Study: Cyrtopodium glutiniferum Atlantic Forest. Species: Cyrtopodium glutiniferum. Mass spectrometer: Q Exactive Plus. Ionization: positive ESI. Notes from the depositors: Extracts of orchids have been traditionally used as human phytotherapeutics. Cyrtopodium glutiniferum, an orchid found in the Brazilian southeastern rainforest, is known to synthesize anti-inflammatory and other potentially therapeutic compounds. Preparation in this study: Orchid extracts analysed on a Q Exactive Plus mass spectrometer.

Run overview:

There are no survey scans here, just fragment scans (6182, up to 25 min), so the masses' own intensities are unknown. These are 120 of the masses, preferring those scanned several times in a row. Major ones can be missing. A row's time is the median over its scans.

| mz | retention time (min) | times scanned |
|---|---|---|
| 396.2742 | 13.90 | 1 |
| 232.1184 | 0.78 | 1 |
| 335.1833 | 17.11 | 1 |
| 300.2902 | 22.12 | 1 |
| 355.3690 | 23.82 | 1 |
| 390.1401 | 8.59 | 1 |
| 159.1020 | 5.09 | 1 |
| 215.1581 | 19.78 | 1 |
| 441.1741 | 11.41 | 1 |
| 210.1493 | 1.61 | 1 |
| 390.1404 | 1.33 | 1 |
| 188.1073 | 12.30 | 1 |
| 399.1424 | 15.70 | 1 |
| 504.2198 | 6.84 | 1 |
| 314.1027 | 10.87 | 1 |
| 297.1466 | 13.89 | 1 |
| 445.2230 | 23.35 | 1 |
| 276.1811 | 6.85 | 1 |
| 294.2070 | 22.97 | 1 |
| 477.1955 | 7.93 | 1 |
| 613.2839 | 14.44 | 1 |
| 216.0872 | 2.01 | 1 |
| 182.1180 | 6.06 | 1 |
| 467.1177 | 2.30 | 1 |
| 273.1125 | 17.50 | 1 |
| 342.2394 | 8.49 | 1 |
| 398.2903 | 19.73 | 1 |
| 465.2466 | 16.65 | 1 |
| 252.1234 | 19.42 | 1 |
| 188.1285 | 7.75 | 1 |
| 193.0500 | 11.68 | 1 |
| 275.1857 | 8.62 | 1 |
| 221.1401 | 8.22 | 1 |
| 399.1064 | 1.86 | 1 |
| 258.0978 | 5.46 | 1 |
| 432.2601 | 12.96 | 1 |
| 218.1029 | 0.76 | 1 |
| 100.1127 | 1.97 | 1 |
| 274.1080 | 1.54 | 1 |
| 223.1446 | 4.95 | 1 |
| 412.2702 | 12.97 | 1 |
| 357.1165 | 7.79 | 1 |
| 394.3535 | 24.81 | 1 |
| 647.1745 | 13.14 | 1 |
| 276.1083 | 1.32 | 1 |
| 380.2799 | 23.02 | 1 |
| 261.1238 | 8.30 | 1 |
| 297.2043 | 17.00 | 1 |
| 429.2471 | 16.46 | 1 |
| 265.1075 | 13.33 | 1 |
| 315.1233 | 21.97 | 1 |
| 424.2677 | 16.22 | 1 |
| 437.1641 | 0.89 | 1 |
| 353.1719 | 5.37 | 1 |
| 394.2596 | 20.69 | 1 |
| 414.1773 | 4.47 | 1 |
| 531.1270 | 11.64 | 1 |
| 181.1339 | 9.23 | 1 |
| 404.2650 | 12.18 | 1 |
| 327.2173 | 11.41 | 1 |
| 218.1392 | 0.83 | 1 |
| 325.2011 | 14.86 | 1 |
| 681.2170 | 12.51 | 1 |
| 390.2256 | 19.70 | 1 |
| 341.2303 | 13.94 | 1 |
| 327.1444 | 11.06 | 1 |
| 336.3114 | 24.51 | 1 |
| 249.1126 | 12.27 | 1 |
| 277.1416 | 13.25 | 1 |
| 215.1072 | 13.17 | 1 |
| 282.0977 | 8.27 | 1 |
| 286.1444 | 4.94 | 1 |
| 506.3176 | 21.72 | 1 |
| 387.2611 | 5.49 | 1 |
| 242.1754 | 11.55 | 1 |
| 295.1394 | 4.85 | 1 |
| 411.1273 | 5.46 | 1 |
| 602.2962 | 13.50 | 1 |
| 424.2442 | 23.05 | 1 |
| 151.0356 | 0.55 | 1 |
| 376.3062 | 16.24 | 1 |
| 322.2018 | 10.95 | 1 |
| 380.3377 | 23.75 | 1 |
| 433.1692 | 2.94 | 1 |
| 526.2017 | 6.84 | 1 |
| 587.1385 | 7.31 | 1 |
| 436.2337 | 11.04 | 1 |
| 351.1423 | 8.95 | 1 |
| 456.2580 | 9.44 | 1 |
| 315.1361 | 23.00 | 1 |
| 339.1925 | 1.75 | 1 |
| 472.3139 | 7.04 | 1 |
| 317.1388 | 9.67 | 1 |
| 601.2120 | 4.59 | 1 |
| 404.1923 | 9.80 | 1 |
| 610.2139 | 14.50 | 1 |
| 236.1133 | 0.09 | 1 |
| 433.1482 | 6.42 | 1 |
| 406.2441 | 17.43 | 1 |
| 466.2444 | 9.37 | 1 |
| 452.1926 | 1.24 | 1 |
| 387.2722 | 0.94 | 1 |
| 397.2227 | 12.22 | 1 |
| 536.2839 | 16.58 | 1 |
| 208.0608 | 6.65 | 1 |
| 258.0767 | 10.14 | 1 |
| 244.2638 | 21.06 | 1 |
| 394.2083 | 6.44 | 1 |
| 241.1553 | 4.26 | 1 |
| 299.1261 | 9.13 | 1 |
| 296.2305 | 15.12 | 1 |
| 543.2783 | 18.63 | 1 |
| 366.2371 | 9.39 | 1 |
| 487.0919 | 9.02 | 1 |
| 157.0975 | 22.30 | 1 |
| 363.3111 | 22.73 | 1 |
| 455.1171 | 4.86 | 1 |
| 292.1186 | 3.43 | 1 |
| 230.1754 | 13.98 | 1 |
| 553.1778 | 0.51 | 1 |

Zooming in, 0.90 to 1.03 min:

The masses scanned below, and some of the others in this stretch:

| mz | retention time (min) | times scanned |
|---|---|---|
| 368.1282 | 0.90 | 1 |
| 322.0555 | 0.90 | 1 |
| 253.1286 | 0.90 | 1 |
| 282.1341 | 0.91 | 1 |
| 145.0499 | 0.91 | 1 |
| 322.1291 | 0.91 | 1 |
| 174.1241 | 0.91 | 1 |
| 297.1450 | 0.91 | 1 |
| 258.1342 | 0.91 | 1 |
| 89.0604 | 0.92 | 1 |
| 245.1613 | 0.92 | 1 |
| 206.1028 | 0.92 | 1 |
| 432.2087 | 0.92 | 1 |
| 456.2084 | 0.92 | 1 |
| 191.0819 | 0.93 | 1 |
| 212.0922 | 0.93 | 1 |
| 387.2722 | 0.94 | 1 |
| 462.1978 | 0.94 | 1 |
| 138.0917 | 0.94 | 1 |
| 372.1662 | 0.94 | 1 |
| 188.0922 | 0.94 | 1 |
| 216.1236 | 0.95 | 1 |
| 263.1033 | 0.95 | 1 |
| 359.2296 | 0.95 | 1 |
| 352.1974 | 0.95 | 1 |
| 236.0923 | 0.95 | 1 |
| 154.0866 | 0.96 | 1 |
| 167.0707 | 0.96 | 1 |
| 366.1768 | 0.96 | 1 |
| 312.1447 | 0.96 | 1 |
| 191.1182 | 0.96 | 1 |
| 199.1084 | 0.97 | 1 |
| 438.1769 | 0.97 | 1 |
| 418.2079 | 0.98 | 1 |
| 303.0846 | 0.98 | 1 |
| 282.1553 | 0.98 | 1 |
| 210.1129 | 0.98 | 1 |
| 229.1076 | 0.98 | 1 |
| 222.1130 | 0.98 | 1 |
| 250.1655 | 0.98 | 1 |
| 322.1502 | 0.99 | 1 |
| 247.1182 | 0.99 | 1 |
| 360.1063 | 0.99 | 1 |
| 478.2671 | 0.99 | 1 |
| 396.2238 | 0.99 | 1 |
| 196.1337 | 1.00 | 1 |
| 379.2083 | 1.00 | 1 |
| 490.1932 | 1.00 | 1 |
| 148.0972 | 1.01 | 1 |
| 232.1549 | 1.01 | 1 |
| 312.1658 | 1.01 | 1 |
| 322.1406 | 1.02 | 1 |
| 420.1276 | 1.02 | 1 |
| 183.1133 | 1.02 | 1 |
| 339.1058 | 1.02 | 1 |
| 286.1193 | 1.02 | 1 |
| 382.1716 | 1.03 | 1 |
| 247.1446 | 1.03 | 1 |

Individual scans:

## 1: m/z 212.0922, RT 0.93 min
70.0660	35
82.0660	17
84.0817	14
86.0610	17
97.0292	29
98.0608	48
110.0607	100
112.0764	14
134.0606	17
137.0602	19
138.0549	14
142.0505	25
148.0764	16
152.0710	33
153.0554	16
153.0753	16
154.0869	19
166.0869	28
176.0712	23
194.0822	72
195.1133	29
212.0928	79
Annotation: The ion is C10H14NO4+.
Peak assignments:
- 70.0660 = C4H8N+ (C6H6O4 lost)
- 82.0660 = C5H8N+ (C5H6O4 lost)
- 84.0817 = C5H10N+ (C5H4O4 lost)
- 86.0610 = C4H8NO+ (C6H6O3 lost)
- 97.0292 = C5H5O2+ (C5H9NO2 lost)
- 98.0608 = C5H8NO+ (C5H6O3 lost)
- 110.0607 = C6H8NO+ (C4H6O3 lost)
- 112.0764 = C6H10NO+ (C4H4O3 lost)
- 134.0606 = C8H8NO+ (C2H6O3 lost)
- 137.0602 = C8H9O2+ (C2H5NO2 lost)
- 138.0549 = C7H8NO2+ (C3H6O2 lost)
- 142.0505 = C6H8NO3+ (C4H6O lost)
- 148.0764 = C9H10NO+ (CH2O2 + H2O lost)
- 152.0710 = C8H10NO2+ (C2H4O2 lost)
- 153.0554 = C8H9O3+ (C2H5NO lost)
- 154.0869 = C8H12NO2+ (C2H2O2 lost)
- 166.0869 = C9H12NO2+ (CH2O2 lost)
- 176.0712 = C10H10NO2+ (2 H2O lost)
- 194.0822 = C10H12NO3+ (H2O lost)
- 212.0928 = precursor

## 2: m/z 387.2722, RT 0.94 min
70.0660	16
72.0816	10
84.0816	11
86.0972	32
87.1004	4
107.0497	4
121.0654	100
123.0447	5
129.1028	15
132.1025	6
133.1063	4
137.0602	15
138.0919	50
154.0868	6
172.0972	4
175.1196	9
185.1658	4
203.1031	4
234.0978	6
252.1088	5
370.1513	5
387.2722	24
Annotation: Formula candidates: C17H35N6O4+ 0.74. If right, neutral C17H34N6O4, [M+H]+. If C17H35N6O4+: assigned product ions: 203.1031 C8H15N2O4+, 175.1196 C6H15N4O2+, 172.0972 C8H14NO3+, 154.0868 C8H12NO2+, 138.0919 C8H12NO+, 137.0602 C8H9O2+, 132.1025 C6H14NO2+, 129.1028 C6H13N2O+, 123.0447 C7H7O2+, 121.0654 C8H9O+, 107.0497 C7H7O+, 86.0972 C5H12N+, 84.0816 C5H10N+, 72.0816 C4H10N+, 70.0660 C4H8N+.

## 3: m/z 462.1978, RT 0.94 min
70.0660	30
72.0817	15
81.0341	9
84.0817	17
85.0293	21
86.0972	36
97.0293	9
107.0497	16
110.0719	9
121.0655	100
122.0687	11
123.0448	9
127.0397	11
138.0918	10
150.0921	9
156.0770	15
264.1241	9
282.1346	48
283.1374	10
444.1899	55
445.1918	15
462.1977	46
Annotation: The ion is C20H32NO11+.
Peak assignments:
- 70.0660 = C4H8N+
- 72.0817 = C4H10N+
- 81.0341 = C5H5O+
- 84.0817 = C5H10N+
- 85.0293 = C4H5O2+
- 86.0972 = C5H12N+
- 97.0293 = C5H5O2+
- 107.0497 = C7H7O+
- 121.0655 = C8H9O+
- 123.0448 = C7H7O2+
- 127.0397 = C6H7O3+
- 138.0918 = C8H12NO+
- 150.0921 = C9H12NO+
- 264.1241 = C14H18NO4+ (C6H14O7 lost)
- 282.1346 = C14H20NO5+ (C6H12O6 lost)
- 444.1899 = C20H30NO10+ (H2O lost)
- 462.1977 = precursor

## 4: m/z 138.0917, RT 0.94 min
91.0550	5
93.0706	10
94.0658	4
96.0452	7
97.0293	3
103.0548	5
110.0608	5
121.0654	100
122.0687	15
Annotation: The ion is C8H12NO+. Likely class: Benzene and substituted derivatives.
Peak assignments:
- 91.0550 = C7H7+ (CH5NO lost)
- 93.0706 = C7H9+ (CH3NO lost)
- 96.0452 = C5H6NO+ (C3H6 lost)
- 103.0548 = C8H7+ (H2O + NH3 lost)
- 110.0608 = C6H8NO+ (C2H4 lost)
- 121.0654 = C8H9O+ (NH3 lost)

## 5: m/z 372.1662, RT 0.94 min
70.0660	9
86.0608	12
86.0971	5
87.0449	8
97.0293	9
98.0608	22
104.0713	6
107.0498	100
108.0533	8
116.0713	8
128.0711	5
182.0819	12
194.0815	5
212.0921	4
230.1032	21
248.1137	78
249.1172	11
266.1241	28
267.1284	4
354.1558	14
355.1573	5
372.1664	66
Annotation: The ion is C17H26NO8+.
Peak assignments:
- 70.0660 = C4H8N+
- 86.0608 = C4H8NO+
- 86.0971 = C5H12N+
- 87.0449 = C4H7O2+
- 97.0293 = C5H5O2+
- 98.0608 = C5H8NO+
- 104.0713 = C4H10NO2+
- 107.0498 = C7H7O+
- 116.0713 = C5H10NO2+
- 128.0711 = C6H10NO2+
- 182.0819 = C9H12NO3+ (C8H14O5 lost)
- 194.0815 = C10H12NO3+ (C7H14O5 lost)
- 212.0921 = C10H14NO4+ (C7H12O4 lost)
- 230.1032 = C10H16NO5+ (C7H10O3 lost)
- 248.1137 = C10H18NO6+ (C7H8O2 lost)
- 266.1241 = C10H20NO7+ (C7H6O lost)
- 354.1558 = C17H24NO7+ (H2O lost)
- 372.1664 = precursor

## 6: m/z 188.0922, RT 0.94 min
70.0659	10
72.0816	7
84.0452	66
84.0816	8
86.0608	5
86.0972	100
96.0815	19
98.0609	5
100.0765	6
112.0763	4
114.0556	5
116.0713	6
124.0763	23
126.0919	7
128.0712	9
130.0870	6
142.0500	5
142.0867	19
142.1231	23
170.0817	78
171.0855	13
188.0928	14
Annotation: The ion is C8H14NO4+. Likely class: Carboxylic acids and derivatives.
Peak assignments:
- 70.0659 = C4H8N+ (C4H6O4 lost)
- 72.0816 = C4H10N+ (C4H4O4 lost)
- 84.0452 = C4H6NO+ (C4H8O3 lost)
- 84.0816 = C5H10N+ (C3H4O4 lost)
- 86.0608 = C4H8NO+ (C4H6O3 lost)
- 86.0972 = C5H12N+ (C3H2O4 lost)
- 96.0815 = C6H10N+ (C2H4O4 lost)
- 98.0609 = C5H8NO+ (C3H6O3 lost)
- 100.0765 = C5H10NO+ (C3H4O3 lost)
- 114.0556 = C5H8NO2+ (C3H6O2 lost)
- 116.0713 = C5H10NO2+ (C3H4O2 lost)
- 124.0763 = C7H10NO+ (CH2O2 + H2O lost)
- 126.0919 = C7H12NO+ (CH2O3 lost)
- 128.0712 = C6H10NO2+ (C2H4O2 lost)
- 130.0870 = C6H12NO2+ (C2H2O2 lost)
- 142.0500 = C6H8NO3+ (C2H6O lost)
- 142.0867 = C7H12NO2+ (CH2O2 lost)
- 170.0817 = C8H12NO3+ (H2O lost)
- 188.0928 = precursor

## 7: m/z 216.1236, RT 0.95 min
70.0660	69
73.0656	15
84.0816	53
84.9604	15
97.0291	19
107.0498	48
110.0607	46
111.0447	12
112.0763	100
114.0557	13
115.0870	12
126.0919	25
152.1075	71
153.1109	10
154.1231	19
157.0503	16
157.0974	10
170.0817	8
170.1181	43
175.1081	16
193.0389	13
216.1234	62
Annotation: The ion is C10H18NO4+.
Peak assignments:
- 70.0660 = C4H8N+ (C6H10O4 lost)
- 73.0656 = C4H9O+ (C6H9NO3 lost)
- 84.0816 = C5H10N+ (C5H8O4 lost)
- 97.0291 = C5H5O2+ (C5H13NO2 lost)
- 107.0498 = C7H7O+
- 110.0607 = C6H8NO+ (C4H10O3 lost)
- 111.0447 = C6H7O2+ (C4H11NO2 lost)
- 112.0763 = C6H10NO+ (C4H8O3 lost)
- 114.0557 = C5H8NO2+ (C5H10O2 lost)
- 126.0919 = C7H12NO+ (C3H6O3 lost)
- 152.1075 = C9H14NO+ (CH2O2 + H2O lost)
- 154.1231 = C9H16NO+ (CH2O3 lost)
- 157.0503 = C7H9O4+ (C3H9N lost)
- 170.0817 = C8H12NO3+ (C2H6O lost)
- 170.1181 = C9H16NO2+ (CH2O2 lost)
- 216.1234 = precursor

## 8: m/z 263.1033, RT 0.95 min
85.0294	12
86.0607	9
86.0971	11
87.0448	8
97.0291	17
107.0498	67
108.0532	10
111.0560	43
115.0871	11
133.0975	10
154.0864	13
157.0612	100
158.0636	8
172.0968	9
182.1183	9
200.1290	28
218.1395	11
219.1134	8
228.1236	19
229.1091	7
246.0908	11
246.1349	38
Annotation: Formula candidates: C13H15N2O4+ 0.92. If right, neutral C13H14N2O4, [M+H]+. If C13H15N2O4+: assigned ions: 219.1134 C12H15N2O2+, 157.0612 C6H9N2O3+, 154.0864 C8H12NO2+, 115.0871 C5H11N2O+, 111.0560 C5H7N2O+, 107.0498 C7H7O+, 97.0291 C5H5O2+, 87.0448 C4H7O2+, 86.0607 C4H8NO+, 85.0294 C4H5O2+.

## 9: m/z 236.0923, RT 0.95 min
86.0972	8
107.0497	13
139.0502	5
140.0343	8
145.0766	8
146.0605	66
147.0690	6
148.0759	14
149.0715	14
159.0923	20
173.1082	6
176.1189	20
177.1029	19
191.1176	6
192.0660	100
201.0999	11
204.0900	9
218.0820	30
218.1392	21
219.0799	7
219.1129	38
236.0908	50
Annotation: Ion C12H14NO4+, likely [M+H]+ of C12H13NO4; structure open.
Peak assignments:
- 107.0497 = C7H7O+ (C5H7NO3 lost)
- 140.0343 = C6H6NO3+ (C6H8O lost)
- 146.0605 = C9H8NO+ (C3H6O3 lost)
- 148.0759 = C9H10NO+ (C3H4O3 lost)
- 192.0660 = C10H10NO3+ (C2H4O lost)
- 218.0820 = C12H12NO3+ (H2O lost)
- 236.0908 = precursor

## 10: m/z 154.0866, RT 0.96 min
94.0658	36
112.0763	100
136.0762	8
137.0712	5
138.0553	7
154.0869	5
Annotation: The ion is C8H12NO2+.
Peak assignments:
- 94.0658 = C6H8N+ (C2H4O2 lost)
- 112.0763 = C6H10NO+ (C2H2O lost)
- 136.0762 = C8H10NO+ (H2O lost)
- 138.0553 = C7H8NO2+ (CH4 lost)
- 154.0869 = precursor

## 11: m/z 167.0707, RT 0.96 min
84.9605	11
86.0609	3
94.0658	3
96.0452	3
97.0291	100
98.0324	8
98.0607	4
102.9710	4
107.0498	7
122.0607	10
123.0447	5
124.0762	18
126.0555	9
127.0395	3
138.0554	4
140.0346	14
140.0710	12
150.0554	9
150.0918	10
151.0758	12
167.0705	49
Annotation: Ion C9H11O3+, likely [M+H]+ of C9H10O3; structure open.
Peak assignments:
- 97.0291 = C5H5O2+ (C4H6O lost)
- 107.0498 = C7H7O+ (C2H4O2 lost)
- 123.0447 = C7H7O2+ (C2H4O lost)
- 167.0705 = precursor

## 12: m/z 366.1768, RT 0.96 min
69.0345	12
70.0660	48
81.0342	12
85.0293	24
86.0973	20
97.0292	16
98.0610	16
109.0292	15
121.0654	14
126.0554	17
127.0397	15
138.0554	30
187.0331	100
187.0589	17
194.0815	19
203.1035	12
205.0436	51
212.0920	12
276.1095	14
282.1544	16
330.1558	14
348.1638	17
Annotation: Neutral losses: 2 H2O to 330.1558. Fragments with one fitting formula: 138.0554 C7H8NO2+, 127.0397 C6H7O3+, 126.0554 C6H8NO2+, 121.0654 C8H9O+, 109.0292 C6H5O2+, 98.0610 C5H8NO+, 97.0292 C5H5O2+, 86.0973 C5H12N+, 85.0293 C4H5O2+, 81.0342 C5H5O+, 70.0660 C4H8N+.

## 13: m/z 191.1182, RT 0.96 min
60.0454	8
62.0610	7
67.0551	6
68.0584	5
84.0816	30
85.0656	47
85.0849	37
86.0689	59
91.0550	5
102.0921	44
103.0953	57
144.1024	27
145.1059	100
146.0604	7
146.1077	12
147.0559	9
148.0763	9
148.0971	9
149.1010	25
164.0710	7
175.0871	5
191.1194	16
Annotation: Best ion formula, uncertain: C11H15N2O+. Some main peaks are unassigned, so the spectrum may be mixed.

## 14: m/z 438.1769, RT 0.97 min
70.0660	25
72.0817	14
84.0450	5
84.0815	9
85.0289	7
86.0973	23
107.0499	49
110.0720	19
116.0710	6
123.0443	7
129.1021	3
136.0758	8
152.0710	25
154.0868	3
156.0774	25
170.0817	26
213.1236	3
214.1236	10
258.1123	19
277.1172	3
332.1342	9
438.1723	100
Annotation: Fragments with one fitting formula: 170.0817 C8H12NO3+, 156.0774 C6H10N3O2+, 154.0868 C8H12NO2+, 152.0710 C8H10NO2+, 123.0443 C7H7O2+, 116.0710 C5H10NO2+, 110.0720 C5H8N3+, 107.0499 C7H7O+, 86.0973 C5H12N+, 85.0289 C4H5O2+, 84.0815 C5H10N+, 84.0450 C4H6NO+, 72.0817 C4H10N+, 70.0660 C4H8N+.

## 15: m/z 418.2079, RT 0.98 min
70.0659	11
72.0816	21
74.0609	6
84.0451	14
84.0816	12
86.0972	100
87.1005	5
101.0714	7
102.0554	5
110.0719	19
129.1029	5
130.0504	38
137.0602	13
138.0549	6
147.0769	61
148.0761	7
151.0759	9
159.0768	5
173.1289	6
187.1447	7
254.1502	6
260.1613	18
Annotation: Fragments with one fitting formula: 148.0761 C9H10NO+, 147.0769 C5H11N2O3+, 130.0504 C5H8NO3+, 129.1029 C6H13N2O+, 110.0719 C5H8N3+, 101.0714 C4H9N2O+, 86.0972 C5H12N+, 84.0816 C5H10N+, 84.0451 C4H6NO+, 74.0609 C3H8NO+, 72.0816 C4H10N+, 70.0659 C4H8N+.

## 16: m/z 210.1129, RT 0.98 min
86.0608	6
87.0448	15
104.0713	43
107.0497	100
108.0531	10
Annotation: Ion C11H16NO3+, likely [M+H]+ of C11H15NO3; structure open.
Peak assignments:
- 86.0608 = C4H8NO+ (C7H8O2 lost)
- 87.0448 = C4H7O2+ (C7H9NO lost)
- 104.0713 = C4H10NO2+ (C7H6O lost)
- 107.0497 = C7H7O+ (C4H9NO2 lost)

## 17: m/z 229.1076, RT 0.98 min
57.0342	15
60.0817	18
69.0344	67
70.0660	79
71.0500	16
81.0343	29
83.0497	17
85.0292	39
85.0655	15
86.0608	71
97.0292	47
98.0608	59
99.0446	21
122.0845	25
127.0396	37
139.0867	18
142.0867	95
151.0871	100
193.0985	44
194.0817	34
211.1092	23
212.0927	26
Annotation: Neutral losses: C6H10O4 to 83.0497. Fragments with one fitting formula: 151.0871 C8H11N2O+, 127.0396 C6H7O3+, 99.0446 C5H7O2+, 98.0608 C5H8NO+, 97.0292 C5H5O2+, 86.0608 C4H8NO+, 85.0655 C5H9O+, 85.0292 C4H5O2+, 83.0497 C5H7O+, 81.0343 C5H5O+, 71.0500 C4H7O+, 70.0660 C4H8N+, 69.0344 C4H5O+, 57.0342 C3H5O+.

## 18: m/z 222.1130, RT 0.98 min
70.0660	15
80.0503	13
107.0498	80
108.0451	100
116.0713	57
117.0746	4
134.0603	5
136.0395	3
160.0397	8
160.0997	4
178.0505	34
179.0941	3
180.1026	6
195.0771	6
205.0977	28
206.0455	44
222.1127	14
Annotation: Ion C12H16NO3+, likely [M+H]+ of C12H15NO3; structure open. Likely class: Carboxylic acids and derivatives.
Peak assignments:
- 70.0660 = C4H8N+ (C8H8O3 lost)
- 80.0503 = C5H6N+ (C7H10O3 lost)
- 107.0498 = C7H7O+ (C5H9NO2 lost)
- 108.0451 = C6H6NO+ (C6H10O2 lost)
- 116.0713 = C5H10NO2+ (C7H6O lost)
- 134.0603 = C8H8NO+ (C4H8O2 lost)
- 160.0397 = C9H6NO2+
- 178.0505 = C9H8NO3+ (C3H8 lost)
- 180.1026 = C10H14NO2+ (C2H2O lost)
- 222.1127 = precursor

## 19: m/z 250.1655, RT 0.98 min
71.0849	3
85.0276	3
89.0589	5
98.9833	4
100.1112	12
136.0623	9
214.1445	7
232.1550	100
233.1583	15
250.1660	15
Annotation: Best ion formula, uncertain: C11H24NO5+. This ion alone may not settle the call.
Peak assignments:
- 214.1445 = C11H20NO3+ (2 H2O lost)
- 232.1550 = C11H22NO4+ (H2O lost)
- 250.1660 = precursor

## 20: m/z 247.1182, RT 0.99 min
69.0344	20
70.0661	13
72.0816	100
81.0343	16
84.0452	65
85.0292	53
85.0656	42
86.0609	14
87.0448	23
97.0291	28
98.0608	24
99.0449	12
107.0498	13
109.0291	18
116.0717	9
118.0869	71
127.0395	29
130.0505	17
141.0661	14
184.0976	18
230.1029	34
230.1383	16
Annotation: Neutral losses: C6H10O5 to 85.0656. Fragments with one fitting formula: 141.0661 C6H9N2O2+, 127.0395 C6H7O3+, 118.0869 C5H12NO2+, 116.0717 C5H10NO2+, 99.0449 C5H7O2+, 98.0608 C5H8NO+, 97.0291 C5H5O2+, 87.0448 C4H7O2+, 86.0609 C4H8NO+, 85.0656 C5H9O+, 85.0292 C4H5O2+, 84.0452 C4H6NO+, 81.0343 C5H5O+, 72.0816 C4H10N+.

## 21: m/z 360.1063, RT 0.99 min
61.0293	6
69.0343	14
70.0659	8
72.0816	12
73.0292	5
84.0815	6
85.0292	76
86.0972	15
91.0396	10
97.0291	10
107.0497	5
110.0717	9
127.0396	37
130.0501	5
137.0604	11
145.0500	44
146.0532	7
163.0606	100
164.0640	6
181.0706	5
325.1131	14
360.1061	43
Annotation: Fragments with one fitting formula: 137.0604 C8H9O2+, 127.0396 C6H7O3+, 110.0717 C5H8N3+, 107.0497 C7H7O+, 97.0291 C5H5O2+, 91.0396 C3H7O3+, 86.0972 C5H12N+, 85.0292 C4H5O2+, 84.0815 C5H10N+, 73.0292 C3H5O2+, 72.0816 C4H10N+, 70.0659 C4H8N+, 69.0343 C4H5O+, 61.0293 C2H5O2+.

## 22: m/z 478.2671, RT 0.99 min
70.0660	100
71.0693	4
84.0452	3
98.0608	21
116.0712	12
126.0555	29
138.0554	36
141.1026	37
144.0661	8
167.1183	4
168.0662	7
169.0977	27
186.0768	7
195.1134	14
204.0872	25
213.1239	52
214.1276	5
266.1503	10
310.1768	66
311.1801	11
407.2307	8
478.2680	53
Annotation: [M+H]+ of C23H35N5O6; a weak lead is CC(N)C(=O)N1CCCC1C(=O)N1CCCC1C(=O)N1CCCC1C(=O)N1CCCC1C(=O)O or something close to it. Likely class: Polypeptides.
Candidates for C23H35N5O6 [M+H]+, with the chance of each:
- CC(N)C(=O)N1CCCC1C(=O)N1CCCC1C(=O)N1CCCC1C(=O)N1CCCC1C(=O)O 0.43
- not listed 0.57
Peak assignments:
- 70.0660 = C4H8N+
- 98.0608 = C5H8NO+
- 116.0712 = C5H10NO2+
- 126.0555 = C6H8NO2+
- 138.0554 = C7H8NO2+
- 141.1026 = C7H13N2O+
- 144.0661 = C6H10NO3+
- 167.1183 = C9H15N2O+
- 168.0662 = C8H10NO3+
- 169.0977 = C8H13N2O2+
- 186.0768 = C8H12NO4+
- 195.1134 = C10H15N2O2+
- 204.0872 = C8H14NO5+
- 213.1239 = C10H17N2O3+
- 310.1768 = C15H24N3O4+ (C8H12N2O2 lost)
- 407.2307 = C20H31N4O5+ (C3H5NO lost)
- 478.2680 = precursor

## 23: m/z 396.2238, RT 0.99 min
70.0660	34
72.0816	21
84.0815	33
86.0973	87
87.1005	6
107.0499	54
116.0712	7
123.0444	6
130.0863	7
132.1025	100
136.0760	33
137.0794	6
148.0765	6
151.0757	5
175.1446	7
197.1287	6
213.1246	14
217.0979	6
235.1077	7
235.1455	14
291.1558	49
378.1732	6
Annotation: Fragments with one fitting formula: 136.0760 C8H10NO+, 132.1025 C6H14NO2+, 123.0444 C7H7O2+, 116.0712 C5H10NO2+, 107.0499 C7H7O+, 86.0973 C5H12N+, 84.0815 C5H10N+, 72.0816 C4H10N+, 70.0660 C4H8N+.

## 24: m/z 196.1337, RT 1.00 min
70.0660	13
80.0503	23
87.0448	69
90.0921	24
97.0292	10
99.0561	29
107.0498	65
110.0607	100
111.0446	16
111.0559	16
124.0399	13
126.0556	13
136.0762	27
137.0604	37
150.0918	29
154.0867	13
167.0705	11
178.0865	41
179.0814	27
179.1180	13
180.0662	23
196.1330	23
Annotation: The ion is C11H18NO2+.
Peak assignments:
- 70.0660 = C4H8N+ (C7H10O2 lost)
- 80.0503 = C5H6N+ (C6H12O2 lost)
- 87.0448 = C4H7O2+ (C7H11N lost)
- 90.0921 = C4H12NO+ (C7H6O lost)
- 97.0292 = C5H5O2+ (C6H13N lost)
- 107.0498 = C7H7O+ (C4H11NO lost)
- 110.0607 = C6H8NO+ (C5H10O lost)
- 111.0446 = C6H7O2+ (C5H11N lost)
- 124.0399 = C6H6NO2+ (C5H12 lost)
- 126.0556 = C6H8NO2+ (C5H10 lost)
- 136.0762 = C8H10NO+ (C3H8O lost)
- 137.0604 = C8H9O2+ (C3H9N lost)
- 150.0918 = C9H12NO+ (C2H6O lost)
- 154.0867 = C8H12NO2+ (C3H6 lost)
- 196.1330 = precursor

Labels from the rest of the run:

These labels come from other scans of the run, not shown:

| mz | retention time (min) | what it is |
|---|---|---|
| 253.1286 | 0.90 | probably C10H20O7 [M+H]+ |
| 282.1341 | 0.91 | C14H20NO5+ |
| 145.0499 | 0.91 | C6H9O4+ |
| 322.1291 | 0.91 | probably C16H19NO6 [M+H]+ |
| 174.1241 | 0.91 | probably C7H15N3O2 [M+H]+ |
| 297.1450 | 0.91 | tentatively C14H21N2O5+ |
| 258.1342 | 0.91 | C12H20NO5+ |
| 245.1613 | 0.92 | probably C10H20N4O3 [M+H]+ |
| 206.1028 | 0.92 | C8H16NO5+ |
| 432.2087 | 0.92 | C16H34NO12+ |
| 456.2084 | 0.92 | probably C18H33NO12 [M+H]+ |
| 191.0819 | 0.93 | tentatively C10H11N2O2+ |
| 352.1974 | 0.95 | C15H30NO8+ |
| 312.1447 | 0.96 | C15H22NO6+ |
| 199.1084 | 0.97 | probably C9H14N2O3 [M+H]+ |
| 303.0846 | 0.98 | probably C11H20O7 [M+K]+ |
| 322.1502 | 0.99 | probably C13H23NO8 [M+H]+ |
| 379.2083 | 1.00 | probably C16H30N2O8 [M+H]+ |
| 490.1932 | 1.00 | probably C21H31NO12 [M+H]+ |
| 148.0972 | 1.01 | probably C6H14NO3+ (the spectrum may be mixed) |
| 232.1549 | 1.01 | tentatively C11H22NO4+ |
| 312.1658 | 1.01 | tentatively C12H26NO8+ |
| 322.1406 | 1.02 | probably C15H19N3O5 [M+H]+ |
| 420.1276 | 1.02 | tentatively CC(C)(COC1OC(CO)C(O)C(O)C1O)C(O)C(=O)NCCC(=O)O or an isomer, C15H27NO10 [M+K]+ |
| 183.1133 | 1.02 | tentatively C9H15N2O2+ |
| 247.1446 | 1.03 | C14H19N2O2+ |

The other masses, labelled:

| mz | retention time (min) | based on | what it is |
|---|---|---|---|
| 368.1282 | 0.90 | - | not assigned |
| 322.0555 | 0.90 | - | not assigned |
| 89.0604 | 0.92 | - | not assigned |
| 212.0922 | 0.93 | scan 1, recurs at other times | C10H14NO4+ (perhaps background, or a peak's tail) |
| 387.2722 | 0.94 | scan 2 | not assigned |
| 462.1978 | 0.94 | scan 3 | C20H32NO11+ |
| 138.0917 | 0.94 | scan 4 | C8H12NO+ |
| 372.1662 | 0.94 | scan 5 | C17H26NO8+ |
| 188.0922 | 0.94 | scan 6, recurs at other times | C8H14NO4+ (perhaps background, or a peak's tail) |
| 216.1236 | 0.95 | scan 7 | C10H18NO4+ |
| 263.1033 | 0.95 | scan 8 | not assigned |
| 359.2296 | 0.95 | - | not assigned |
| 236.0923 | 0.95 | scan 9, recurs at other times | probably C12H13NO4 [M+H]+ (perhaps background, or a peak's tail) |
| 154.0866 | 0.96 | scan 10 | C8H12NO2+ |
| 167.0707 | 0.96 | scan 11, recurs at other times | probably C9H10O3 [M+H]+ (perhaps background, or a peak's tail) |
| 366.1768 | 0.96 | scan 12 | not assigned |
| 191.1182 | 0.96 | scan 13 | tentatively C11H15N2O+ (the spectrum may be mixed) |
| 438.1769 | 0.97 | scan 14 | not assigned |
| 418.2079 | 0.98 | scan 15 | not assigned |
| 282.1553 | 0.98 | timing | probably [M+NH4]+ of the molecule that gives 303.0846 (C11H20O7) |
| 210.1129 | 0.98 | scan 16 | probably C11H15NO3 [M+H]+ |
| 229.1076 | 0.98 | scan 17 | not assigned |
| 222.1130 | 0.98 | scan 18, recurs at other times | probably C12H15NO3 [M+H]+ (perhaps background, or a peak's tail) |
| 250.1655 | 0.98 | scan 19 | tentatively C11H24NO5+ |
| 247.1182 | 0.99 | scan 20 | not assigned |
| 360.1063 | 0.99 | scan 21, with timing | probably [M+K]+ of the molecule that gives 322.1502 (C13H23NO8) |
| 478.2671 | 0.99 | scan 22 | tentatively CC(N)C(=O)N1CCCC1C(=O)N1CCCC1C(=O)N1CCCC1C(=O)N1CCCC1C(=O)O or an isomer, C23H35N5O6 [M+H]+ |
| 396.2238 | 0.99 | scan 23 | not assigned |
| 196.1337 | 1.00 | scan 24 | C11H18NO2+ |
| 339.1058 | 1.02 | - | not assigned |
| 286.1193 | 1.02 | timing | probably [M+H-2H2O]+ of the molecule that gives 322.1406 (C15H19N3O5) |
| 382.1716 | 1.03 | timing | probably [M+H]+ of the molecule that gives 420.1276 (C15H27NO10) |

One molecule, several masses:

- At 0.98 min, 2 masses probably come from one molecule, C11H20O7: 303.0846 [M+K]+ and 282.1553 [M+NH4]+.
- At 0.99 min, 2 masses probably come from one molecule, C13H23NO8: 322.1502 [M+H]+ and 360.1063 [M+K]+.
- At 1.02 min, 2 masses probably come from one molecule, C15H19N3O5: 322.1406 [M+H]+ and 286.1193 [M+H-2H2O]+.
- At 1.02 min, 2 masses probably come from one molecule, tentatively CC(C)(COC1OC(CO)C(O)C(O)C1O)C(O)C(=O)NCCC(=O)O or an isomer (C15H27NO10): 420.1276 [M+K]+ and 382.1716 [M+H]+.